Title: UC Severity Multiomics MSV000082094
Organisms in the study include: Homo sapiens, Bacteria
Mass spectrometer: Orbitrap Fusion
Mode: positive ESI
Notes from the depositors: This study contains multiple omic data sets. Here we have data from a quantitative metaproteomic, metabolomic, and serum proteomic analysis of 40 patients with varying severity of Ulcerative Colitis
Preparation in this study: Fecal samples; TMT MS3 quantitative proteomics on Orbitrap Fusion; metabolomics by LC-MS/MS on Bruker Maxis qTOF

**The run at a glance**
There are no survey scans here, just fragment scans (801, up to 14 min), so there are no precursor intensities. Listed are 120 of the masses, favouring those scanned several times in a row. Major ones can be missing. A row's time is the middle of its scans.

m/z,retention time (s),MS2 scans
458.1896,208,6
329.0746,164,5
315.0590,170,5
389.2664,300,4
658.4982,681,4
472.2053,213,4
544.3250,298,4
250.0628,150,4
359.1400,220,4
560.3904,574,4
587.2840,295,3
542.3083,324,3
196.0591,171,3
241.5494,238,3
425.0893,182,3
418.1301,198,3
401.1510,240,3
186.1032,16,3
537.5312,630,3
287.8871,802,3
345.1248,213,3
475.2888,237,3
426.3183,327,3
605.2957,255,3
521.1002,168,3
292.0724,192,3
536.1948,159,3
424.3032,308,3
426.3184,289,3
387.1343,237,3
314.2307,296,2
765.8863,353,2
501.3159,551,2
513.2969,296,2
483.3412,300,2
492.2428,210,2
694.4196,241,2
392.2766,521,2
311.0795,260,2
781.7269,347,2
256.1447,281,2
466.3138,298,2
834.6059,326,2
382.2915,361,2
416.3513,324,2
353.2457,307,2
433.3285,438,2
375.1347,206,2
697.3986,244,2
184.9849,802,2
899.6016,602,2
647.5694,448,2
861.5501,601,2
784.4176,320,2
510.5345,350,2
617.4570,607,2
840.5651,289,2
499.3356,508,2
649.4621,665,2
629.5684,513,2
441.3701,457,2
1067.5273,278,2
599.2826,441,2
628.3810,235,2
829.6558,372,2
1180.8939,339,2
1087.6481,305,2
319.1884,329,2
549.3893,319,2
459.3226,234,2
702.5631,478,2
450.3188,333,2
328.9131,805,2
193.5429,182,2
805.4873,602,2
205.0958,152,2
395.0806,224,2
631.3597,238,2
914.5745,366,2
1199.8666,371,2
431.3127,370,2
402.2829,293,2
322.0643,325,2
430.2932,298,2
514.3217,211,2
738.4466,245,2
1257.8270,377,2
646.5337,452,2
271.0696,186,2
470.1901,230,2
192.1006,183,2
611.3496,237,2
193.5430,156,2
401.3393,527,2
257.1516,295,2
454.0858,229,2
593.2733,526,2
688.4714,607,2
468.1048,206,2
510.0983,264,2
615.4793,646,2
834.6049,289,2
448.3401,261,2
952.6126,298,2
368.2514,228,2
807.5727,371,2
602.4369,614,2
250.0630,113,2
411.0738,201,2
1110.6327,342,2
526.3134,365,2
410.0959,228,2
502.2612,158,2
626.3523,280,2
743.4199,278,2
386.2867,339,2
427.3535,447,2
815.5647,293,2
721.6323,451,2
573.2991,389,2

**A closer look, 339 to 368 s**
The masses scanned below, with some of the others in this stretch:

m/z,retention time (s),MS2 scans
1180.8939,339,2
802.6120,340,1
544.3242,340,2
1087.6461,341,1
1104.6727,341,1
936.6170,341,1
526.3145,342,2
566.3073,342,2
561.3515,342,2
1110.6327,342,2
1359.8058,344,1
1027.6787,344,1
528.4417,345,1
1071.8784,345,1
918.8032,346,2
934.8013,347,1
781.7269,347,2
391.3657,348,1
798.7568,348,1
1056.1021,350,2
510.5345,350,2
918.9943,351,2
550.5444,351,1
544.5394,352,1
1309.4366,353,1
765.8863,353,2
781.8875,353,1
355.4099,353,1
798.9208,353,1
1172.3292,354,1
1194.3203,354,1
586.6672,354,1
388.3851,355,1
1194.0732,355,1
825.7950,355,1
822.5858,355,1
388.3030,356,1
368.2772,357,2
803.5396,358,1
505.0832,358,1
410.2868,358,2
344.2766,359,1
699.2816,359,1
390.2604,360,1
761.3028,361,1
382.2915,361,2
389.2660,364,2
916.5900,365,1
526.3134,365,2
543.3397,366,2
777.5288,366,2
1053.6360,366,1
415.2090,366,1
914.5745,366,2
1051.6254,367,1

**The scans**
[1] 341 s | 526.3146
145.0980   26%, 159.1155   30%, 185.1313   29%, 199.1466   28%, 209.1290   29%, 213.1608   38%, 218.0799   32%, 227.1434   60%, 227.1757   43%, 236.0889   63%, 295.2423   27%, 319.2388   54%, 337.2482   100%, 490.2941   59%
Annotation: Tentative composition C31H44NO6+. Confidence 0.80.
Annotated peaks:
  490.2941: C31H40NO4+ (2 H2O lost)
  337.2482: C24H33O+ (C7H11NO5 lost)
  319.2388: C24H31+
  295.2423: C22H31+
  236.0889: C12H14NO4+
  227.1434: C16H19O+
  218.0799: C12H12NO3+
  199.1466: C15H19+
  185.1313: C14H17+
  159.1155: C12H15+

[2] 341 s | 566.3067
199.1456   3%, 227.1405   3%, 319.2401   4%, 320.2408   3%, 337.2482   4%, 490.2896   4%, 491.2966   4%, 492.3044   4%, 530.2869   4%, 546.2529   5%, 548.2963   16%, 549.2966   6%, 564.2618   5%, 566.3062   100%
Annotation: C31H45NNaO7+; most likely C31H45NO7 as [M+Na]+. No structure assigned. This scan alone may not settle the call. Confidence 0.83.
Annotated peaks:
  566.3062: precursor
  548.2963: C31H43NNaO6+ (H2O lost)
  492.3044: C29H43NNaO4+ (C2H2O3 lost)
  320.2408: C16H34NO5+
Ranked candidates for C31H45NO7 [M+Na]+:
  CC(CCC(=O)Nc1ccc(O)c(C(=O)O)c1)C1CCC2C3C(O)CC4CC(O)CCC4(C)C3CC(O)C12C (in silico): 0.14
  none of these: 0.86

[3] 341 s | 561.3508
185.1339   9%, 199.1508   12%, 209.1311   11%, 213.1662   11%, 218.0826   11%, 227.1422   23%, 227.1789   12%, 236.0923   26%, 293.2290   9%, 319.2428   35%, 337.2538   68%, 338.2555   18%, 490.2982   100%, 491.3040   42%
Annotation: Comes out with scan 2, and together they fit one molecule, C31H45NO7, as [M+Na]+ there and [M+NH4]+ here. The ion is then C31H49N2O7+.
Annotated peaks:
  337.2538: C24H33O+
  319.2428: C24H31+
  293.2290: C15H33O5+
  236.0923: C12H14NO4+
  227.1789: C17H23+
  227.1422: C16H19O+
  209.1311: C16H17+
Ranked candidates for C31H45NO7 [M+NH4]+:
  CC(CCC(=O)Nc1ccc(O)c(C(=O)O)c1)C1CCC2C3C(O)CC4CC(O)CCC4(C)C3CC(O)C12C (in silico): 0.15
  none of these: 0.85

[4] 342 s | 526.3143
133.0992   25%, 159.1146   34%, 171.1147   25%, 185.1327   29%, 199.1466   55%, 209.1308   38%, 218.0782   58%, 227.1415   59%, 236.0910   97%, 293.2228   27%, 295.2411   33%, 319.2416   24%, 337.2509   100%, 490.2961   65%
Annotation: Tentative composition C31H44NO6+. Confidence 0.80.
Annotated peaks:
  490.2961: C31H40NO4+ (2 H2O lost)
  337.2509: C24H33O+ (C7H11NO5 lost)
  319.2416: C24H31+
  295.2411: C22H31+
  293.2228: C22H29+
  236.0910: C12H14NO4+
  227.1415: C16H19O+
  209.1308: C16H17+
  199.1466: C15H19+
  185.1327: C14H17+
  171.1147: C13H15+
  133.0992: C10H13+

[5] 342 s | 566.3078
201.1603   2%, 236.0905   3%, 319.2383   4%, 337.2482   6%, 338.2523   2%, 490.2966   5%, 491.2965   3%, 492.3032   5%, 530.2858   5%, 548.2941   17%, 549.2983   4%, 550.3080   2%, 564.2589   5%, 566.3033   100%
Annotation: C31H45NNaO7+; most likely C31H45NO7 as [M+Na]+. No structure assigned. Confidence 0.86. Class: Steroids and steroid derivatives.
Annotated peaks:
  566.3033: precursor
  548.2941: C31H43NNaO6+ (H2O lost)
  490.2966: C31H40NO4+
  236.0905: C12H14NO4+
Ranked candidates for C31H45NO7 [M+Na]+:
  CC(CCC(=O)Nc1ccc(O)c(C(=O)O)c1)C1CCC2C3C(O)CC4CC(O)CCC4(C)C3CC(O)C12C (in silico): 0.17
  none of these: 0.83

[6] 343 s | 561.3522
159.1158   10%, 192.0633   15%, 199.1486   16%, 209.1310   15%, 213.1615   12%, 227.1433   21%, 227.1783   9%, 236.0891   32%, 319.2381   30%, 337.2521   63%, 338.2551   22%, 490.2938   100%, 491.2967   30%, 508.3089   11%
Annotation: Comes out with scan 2, and the two masses fit one molecule, C31H45NO7, as [M+Na]+ there and [M+NH4]+ here. So this ion is probably C31H49N2O7+.
Annotated peaks:
  490.2938: C31H40NO4+
  337.2521: C24H33O+
  236.0891: C12H14NO4+
  227.1783: C17H23+
  227.1433: C16H19O+
  213.1615: C16H21+
  209.1310: C16H17+
  199.1486: C15H19+
  192.0633: C10H10NO3+
  159.1158: C12H15+
Ranked candidates for C31H45NO7 [M+NH4]+:
  CC(CCC(=O)Nc1ccc(O)c(C(=O)O)c1)C1CCC2C3C(O)CC4CC(O)CCC4(C)C3CC(O)C12C (in silico): 0.15
  none of these: 0.85

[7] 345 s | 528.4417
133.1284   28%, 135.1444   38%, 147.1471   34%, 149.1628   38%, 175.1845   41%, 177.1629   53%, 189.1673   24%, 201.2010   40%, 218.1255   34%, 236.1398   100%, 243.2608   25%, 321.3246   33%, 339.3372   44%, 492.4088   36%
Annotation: Fragments with one fitting formula: 147.1471 C7H19N2O+.

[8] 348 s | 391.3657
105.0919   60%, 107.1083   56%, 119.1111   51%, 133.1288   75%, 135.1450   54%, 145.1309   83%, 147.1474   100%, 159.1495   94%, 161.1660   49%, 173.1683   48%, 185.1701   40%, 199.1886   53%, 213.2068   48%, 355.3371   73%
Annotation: Fragments with one fitting formula: 159.1495 C8H19N2O+, 147.1474 C7H19N2O+, 105.0919 C5H13O2+.

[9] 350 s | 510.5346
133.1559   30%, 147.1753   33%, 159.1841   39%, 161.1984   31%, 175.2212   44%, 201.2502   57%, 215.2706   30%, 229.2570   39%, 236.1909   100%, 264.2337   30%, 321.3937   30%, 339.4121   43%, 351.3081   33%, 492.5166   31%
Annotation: Fragments with one fitting formula: 159.1841 C9H23N2+.

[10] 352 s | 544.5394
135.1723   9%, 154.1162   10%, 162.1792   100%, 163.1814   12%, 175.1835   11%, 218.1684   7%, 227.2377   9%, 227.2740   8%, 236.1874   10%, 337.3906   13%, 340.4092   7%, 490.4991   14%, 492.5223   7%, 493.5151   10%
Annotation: No confident match or formula.

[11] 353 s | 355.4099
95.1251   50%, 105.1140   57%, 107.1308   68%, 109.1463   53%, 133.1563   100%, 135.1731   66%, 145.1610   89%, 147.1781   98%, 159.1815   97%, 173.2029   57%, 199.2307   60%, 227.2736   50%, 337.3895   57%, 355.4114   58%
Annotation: Fragments with one fitting formula: 105.1140 C3H13N4+.

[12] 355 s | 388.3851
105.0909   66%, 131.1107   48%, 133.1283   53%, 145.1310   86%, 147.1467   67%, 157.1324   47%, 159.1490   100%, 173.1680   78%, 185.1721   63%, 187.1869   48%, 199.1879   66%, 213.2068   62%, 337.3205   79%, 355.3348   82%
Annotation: Fragments with one fitting formula: 105.0909 C5H13O2+.

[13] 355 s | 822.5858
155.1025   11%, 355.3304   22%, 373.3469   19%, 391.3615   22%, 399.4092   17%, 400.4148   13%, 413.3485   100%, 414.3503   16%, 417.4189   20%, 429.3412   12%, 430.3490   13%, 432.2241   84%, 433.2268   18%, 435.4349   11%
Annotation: Tentative composition C50H80NO8+. Another ion of the same compound would help confirm this. Confidence 0.53.
Annotated peaks:
  430.3490: C24H48NO5+
  400.4148: C25H54NO2+
  373.3469: C26H45O+

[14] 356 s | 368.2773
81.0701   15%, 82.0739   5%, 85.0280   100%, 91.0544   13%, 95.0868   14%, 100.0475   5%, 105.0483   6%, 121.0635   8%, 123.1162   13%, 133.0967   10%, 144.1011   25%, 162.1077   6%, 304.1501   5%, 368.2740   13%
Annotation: Ion formula C21H38NO4+; adduct and structure open. Confidence 1.00.
Annotated peaks:
  368.2740: precursor
  144.1011: C7H14NO2+
  123.1162: C9H15+
  121.0635: C8H9O+
  91.0544: C7H7+
  85.0280: C4H5O2+
  81.0701: C6H9+

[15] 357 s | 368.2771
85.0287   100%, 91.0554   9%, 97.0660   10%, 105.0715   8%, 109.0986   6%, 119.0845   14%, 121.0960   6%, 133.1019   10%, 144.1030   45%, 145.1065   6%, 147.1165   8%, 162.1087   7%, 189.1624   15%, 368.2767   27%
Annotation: Ion formula C21H38NO4+; adduct and structure open. Confidence 1.00.
Annotated peaks:
  368.2767: precursor
  189.1624: C14H21+ (C7H17NO4 lost)
  147.1165: C11H15+
  133.1019: C10H13+
  119.0845: C9H11+
  85.0287: C4H5O2+

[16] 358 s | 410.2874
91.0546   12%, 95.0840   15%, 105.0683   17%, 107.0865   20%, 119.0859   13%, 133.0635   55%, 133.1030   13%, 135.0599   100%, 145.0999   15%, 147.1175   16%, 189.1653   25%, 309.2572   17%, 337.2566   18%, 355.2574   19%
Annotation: Fragments with one fitting formula: 119.0859 C9H11+, 91.0546 C7H7+.

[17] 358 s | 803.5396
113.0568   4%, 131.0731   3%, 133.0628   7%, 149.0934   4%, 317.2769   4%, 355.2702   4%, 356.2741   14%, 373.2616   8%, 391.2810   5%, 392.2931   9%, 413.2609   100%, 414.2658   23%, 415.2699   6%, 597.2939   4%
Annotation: Ion formula C48H76NaO8+; adduct and structure open. Confidence 0.97.
Annotated peaks:
  413.2609: C24H38NaO4+

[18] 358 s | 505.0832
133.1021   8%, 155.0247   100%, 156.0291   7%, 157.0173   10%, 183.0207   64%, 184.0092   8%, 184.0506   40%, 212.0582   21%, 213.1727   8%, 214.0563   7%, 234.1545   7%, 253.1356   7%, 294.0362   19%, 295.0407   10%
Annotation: No confident match or formula.

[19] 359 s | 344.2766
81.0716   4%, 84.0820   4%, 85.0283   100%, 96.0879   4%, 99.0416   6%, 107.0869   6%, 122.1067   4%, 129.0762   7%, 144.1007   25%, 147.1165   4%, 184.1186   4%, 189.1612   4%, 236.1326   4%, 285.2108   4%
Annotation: Ion formula C19H38NO4+; adduct and structure open. Confidence 0.99.
Annotated peaks:
  144.1007: C7H14NO2+
  85.0283: C4H5O2+

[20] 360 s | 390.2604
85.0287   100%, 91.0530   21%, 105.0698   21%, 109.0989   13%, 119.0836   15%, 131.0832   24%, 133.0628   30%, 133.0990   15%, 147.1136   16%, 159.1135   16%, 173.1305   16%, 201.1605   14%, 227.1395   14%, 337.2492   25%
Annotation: Ion formula C21H37NNaO4+; adduct and structure open. Another ion of the same compound would help confirm this. Confidence 0.95.
Annotated peaks:
  227.1395: C14H20NaO+ (C7H17NO3 lost)
  105.0698: C8H9+
  91.0530: C7H7+
  85.0287: C4H5O2+

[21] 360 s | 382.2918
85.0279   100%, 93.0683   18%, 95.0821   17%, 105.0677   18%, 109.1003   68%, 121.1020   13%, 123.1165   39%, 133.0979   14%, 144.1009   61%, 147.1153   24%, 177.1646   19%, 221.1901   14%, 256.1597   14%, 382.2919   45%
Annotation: Ion formula C22H40NO4+; adduct and structure open. Confidence 1.00.
Annotated peaks:
  382.2919: precursor
  221.1901: C15H25O+ (C7H15NO3 lost)
  147.1153: C11H15+
  144.1009: C7H14NO2+
  123.1165: C9H15+
  121.1020: C9H13+
  109.1003: C8H13+
  93.0683: C7H9+
  85.0279: C4H5O2+

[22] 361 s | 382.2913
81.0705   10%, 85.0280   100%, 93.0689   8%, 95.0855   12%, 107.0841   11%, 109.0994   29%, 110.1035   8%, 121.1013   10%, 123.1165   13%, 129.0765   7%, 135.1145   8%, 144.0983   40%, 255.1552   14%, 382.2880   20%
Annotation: Ion formula C22H40NO4+; adduct and structure open. Confidence 1.00.
Annotated peaks:
  123.1165: C9H15+
  121.1013: C9H13+
  109.0994: C8H13+
  107.0841: C8H11+
  95.0855: C7H11+
  93.0689: C7H9+
  85.0280: C4H5O2+
  81.0705: C6H9+

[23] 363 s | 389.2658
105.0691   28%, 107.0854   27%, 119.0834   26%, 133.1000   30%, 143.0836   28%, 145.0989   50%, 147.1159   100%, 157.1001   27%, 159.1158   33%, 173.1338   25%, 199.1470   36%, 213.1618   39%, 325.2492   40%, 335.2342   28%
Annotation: Tentatively 3,7-Diketocholanic acid, CC(CCC(=O)O)C1CCC2C3C(=O)CC4CC(=O)CCC4(C)C3CCC12C or a related isomer (C24H36O4, [M+H]+). This scan alone may not settle the call. Confidence 0.53.
Annotated peaks:
  335.2342: C24H31O+ (3 H2O lost)
  325.2492: C23H33O+ (CH2O2 + H2O lost)
  213.1618: C16H21+ (C8H16O4 lost)
  199.1470: C15H19+ (C9H18O4 lost)
  159.1158: C12H15+
  157.1001: C12H13+
  147.1159: C11H15+
  143.0836: C11H11+
  133.1000: C10H13+
  107.0854: C8H11+
  105.0691: C8H9+
Ranked candidates for C24H36O4 [M+H]+:
  3,7-Diketocholanic acid, CC(CCC(=O)O)C1CCC2C3C(=O)CC4CC(=O)CCC4(C)C3CCC12C: 0.09
  3,6-Diketocholanic acid, CC(CCC(=O)O)C1CCC2C3CC(=O)C4CC(=O)CCC4(C)C3CCC12C: 0.08
  none of these: 0.83

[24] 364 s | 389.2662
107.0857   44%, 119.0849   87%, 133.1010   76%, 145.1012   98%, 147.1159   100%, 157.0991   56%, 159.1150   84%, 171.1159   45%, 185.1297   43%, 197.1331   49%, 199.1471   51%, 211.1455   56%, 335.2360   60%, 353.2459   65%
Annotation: Ion formula C24H37O4+; adduct and structure open. Possibly formed in the source. Confidence 0.99.
Annotated peaks:
  353.2459: C24H33O2+ (2 H2O lost)
  335.2360: C24H31O+ (3 H2O lost)
  211.1455: C16H19+ (C8H18O4 lost)
  199.1471: C15H19+ (C9H18O4 lost)
  197.1331: C15H17+ (C9H20O4 lost)
  171.1159: C13H15+
  159.1150: C12H15+
  157.0991: C12H13+
  147.1159: C11H15+
  145.1012: C11H13+
  133.1010: C10H13+
  119.0849: C9H11+
  107.0857: C8H11+

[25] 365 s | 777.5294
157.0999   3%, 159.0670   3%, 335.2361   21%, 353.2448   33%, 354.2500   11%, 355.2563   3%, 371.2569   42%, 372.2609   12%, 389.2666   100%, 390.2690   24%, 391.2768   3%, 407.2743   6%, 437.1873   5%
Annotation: Elutes with scan 23, and together they fit one molecule, C24H36O4, as [M+H]+ there and [2M+H]+ here. The ion is then C48H73O8+.
Annotated peaks:
  389.2666: C24H37O4+
  371.2569: C24H35O3+
  353.2448: C24H33O2+
  335.2361: C24H31O+

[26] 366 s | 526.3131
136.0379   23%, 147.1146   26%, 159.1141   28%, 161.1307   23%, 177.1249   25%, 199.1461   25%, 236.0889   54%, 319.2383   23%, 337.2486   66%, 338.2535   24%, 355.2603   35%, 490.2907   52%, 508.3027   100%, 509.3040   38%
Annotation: Tentative composition C31H44NO6+. Confidence 0.68. Class: Steroids and steroid derivatives.
Annotated peaks:
  508.3027: C31H42NO5+ (H2O lost)
  490.2907: C31H40NO4+ (2 H2O lost)
  355.2603: C24H35O2+ (C7H9NO4 lost)
  337.2486: C24H33O+ (C7H11NO5 lost)
  319.2383: C24H31+
  236.0889: C12H14NO4+
  199.1461: C15H19+
  161.1307: C12H17+
  136.0379: C7H6NO2+
Ranked candidates for C31H43NO6 [M+H]+:
  CC(CCC(=O)Nc1ccc(O)c(C(=O)O)c1)C1CCC2C3C(O)CC4CC(=O)CCC4(C)C3CCC12C (in silico): 0.17
  none of these: 0.83

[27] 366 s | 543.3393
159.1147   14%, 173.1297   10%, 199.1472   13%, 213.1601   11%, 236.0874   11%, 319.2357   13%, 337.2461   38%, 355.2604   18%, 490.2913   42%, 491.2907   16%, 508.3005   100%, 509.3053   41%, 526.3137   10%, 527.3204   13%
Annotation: Tentative composition C31H47N2O6+. This scan alone may not settle the call. Confidence 0.79.
Annotated peaks:
  526.3137: C31H44NO6+ (NH3 lost)
  508.3005: C31H42NO5+ (H2O + NH3 lost)
  491.2907: C30H39N2O4+
  490.2913: C31H40NO4+ (2 H2O + NH3 lost)
  337.2461: C19H33N2O3+
  319.2357: C19H31N2O2+
  213.1601: C11H21N2O2+
  199.1472: C15H19+
  159.1147: C12H15+

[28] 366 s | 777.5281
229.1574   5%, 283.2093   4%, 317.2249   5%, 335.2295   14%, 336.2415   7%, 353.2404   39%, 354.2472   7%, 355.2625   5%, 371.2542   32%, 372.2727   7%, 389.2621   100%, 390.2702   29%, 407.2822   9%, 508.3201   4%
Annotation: Elutes with scan 23, and the two masses fit one molecule, C24H36O4, as [M+H]+ there and [2M+H]+ here. The ion is then C48H73O8+.

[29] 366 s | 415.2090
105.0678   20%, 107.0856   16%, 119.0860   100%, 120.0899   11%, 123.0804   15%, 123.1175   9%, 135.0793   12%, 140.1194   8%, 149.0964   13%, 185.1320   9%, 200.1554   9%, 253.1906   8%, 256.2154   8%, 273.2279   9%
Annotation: Tentative composition C24H31O6+. This scan alone may not settle the call. Confidence 0.85.
Annotated peaks:
  185.1320: C14H17+
  149.0964: C10H13O+
  135.0793: C9H11O+
  123.1175: C9H15+
  123.0804: C8H11O+
  119.0860: C9H11+
  107.0856: C8H11+
Ranked candidates for C24H32O7 [M+H-H2O]+:
  Gelomulide O, CC(=O)OC1CC(OC(C)=O)C2(C)C(CCC34OC3C3=C(C)C(=O)OC3CC42)C1(C)C: 0.17
  none of these: 0.83

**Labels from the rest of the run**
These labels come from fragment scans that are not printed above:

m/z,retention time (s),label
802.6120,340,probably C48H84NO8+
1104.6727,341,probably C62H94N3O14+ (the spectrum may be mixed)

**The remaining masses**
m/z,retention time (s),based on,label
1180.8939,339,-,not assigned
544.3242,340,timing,probably [M+H]+ of the molecule that gives 561.3515 (C31H45NO7)
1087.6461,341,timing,probably [2M+H]+ of the molecule that gives 561.3515 (C31H45NO7)
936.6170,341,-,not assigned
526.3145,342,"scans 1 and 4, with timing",probably [M+H-H2O]+ of the molecule that gives 561.3515 (C31H45NO7)
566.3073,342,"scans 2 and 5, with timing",probably [M+Na]+ of the molecule that gives 561.3515 (C31H45NO7)
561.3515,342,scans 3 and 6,probably C31H45NO7 [M+NH4]+
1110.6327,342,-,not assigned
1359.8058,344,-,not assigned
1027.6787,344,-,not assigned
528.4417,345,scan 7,not assigned
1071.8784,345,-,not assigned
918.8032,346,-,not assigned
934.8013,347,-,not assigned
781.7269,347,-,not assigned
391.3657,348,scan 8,not assigned
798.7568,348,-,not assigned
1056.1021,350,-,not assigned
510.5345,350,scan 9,not assigned
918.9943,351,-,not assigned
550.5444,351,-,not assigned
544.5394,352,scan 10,not assigned
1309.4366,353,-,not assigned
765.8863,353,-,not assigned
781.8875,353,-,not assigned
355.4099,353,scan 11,not assigned
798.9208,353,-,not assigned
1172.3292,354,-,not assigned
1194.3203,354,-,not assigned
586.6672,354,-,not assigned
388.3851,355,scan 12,not assigned
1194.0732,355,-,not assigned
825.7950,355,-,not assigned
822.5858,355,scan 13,tentatively C50H80NO8+
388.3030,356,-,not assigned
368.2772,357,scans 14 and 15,C21H38NO4+
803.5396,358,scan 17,C48H76NaO8+
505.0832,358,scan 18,not assigned
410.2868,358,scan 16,not assigned
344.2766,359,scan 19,C19H38NO4+
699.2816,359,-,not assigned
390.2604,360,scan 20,probably C21H37NNaO4+
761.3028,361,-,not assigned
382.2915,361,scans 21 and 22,C22H40NO4+
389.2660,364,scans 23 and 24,"tentatively 3,7-Diketocholanic acid or an isomer, C24H36O4 [M+H]+"
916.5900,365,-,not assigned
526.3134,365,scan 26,tentatively C31H44NO6+
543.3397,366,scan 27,tentatively C31H47N2O6+
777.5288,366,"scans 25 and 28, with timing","probably [2M+H]+ of the molecule that gives 389.2660 (tentatively 3,7-Diketocholanic acid or an isomer)"
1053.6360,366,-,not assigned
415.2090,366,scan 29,tentatively C24H31O6+
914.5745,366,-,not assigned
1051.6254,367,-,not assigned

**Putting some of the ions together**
- At 342 s, 5 masses probably come from one molecule, C31H45NO7: 561.3515 [M+NH4]+, 544.3242 [M+H]+, 566.3073 [M+Na]+, 526.3145 [M+H-H2O]+ and 1087.6461 [2M+H]+.
- At 364 s, 2 masses probably come from one molecule, tentatively 3,7-Diketocholanic acid or an isomer (C24H36O4): 389.2660 [M+H]+ and 777.5288 [2M+H]+.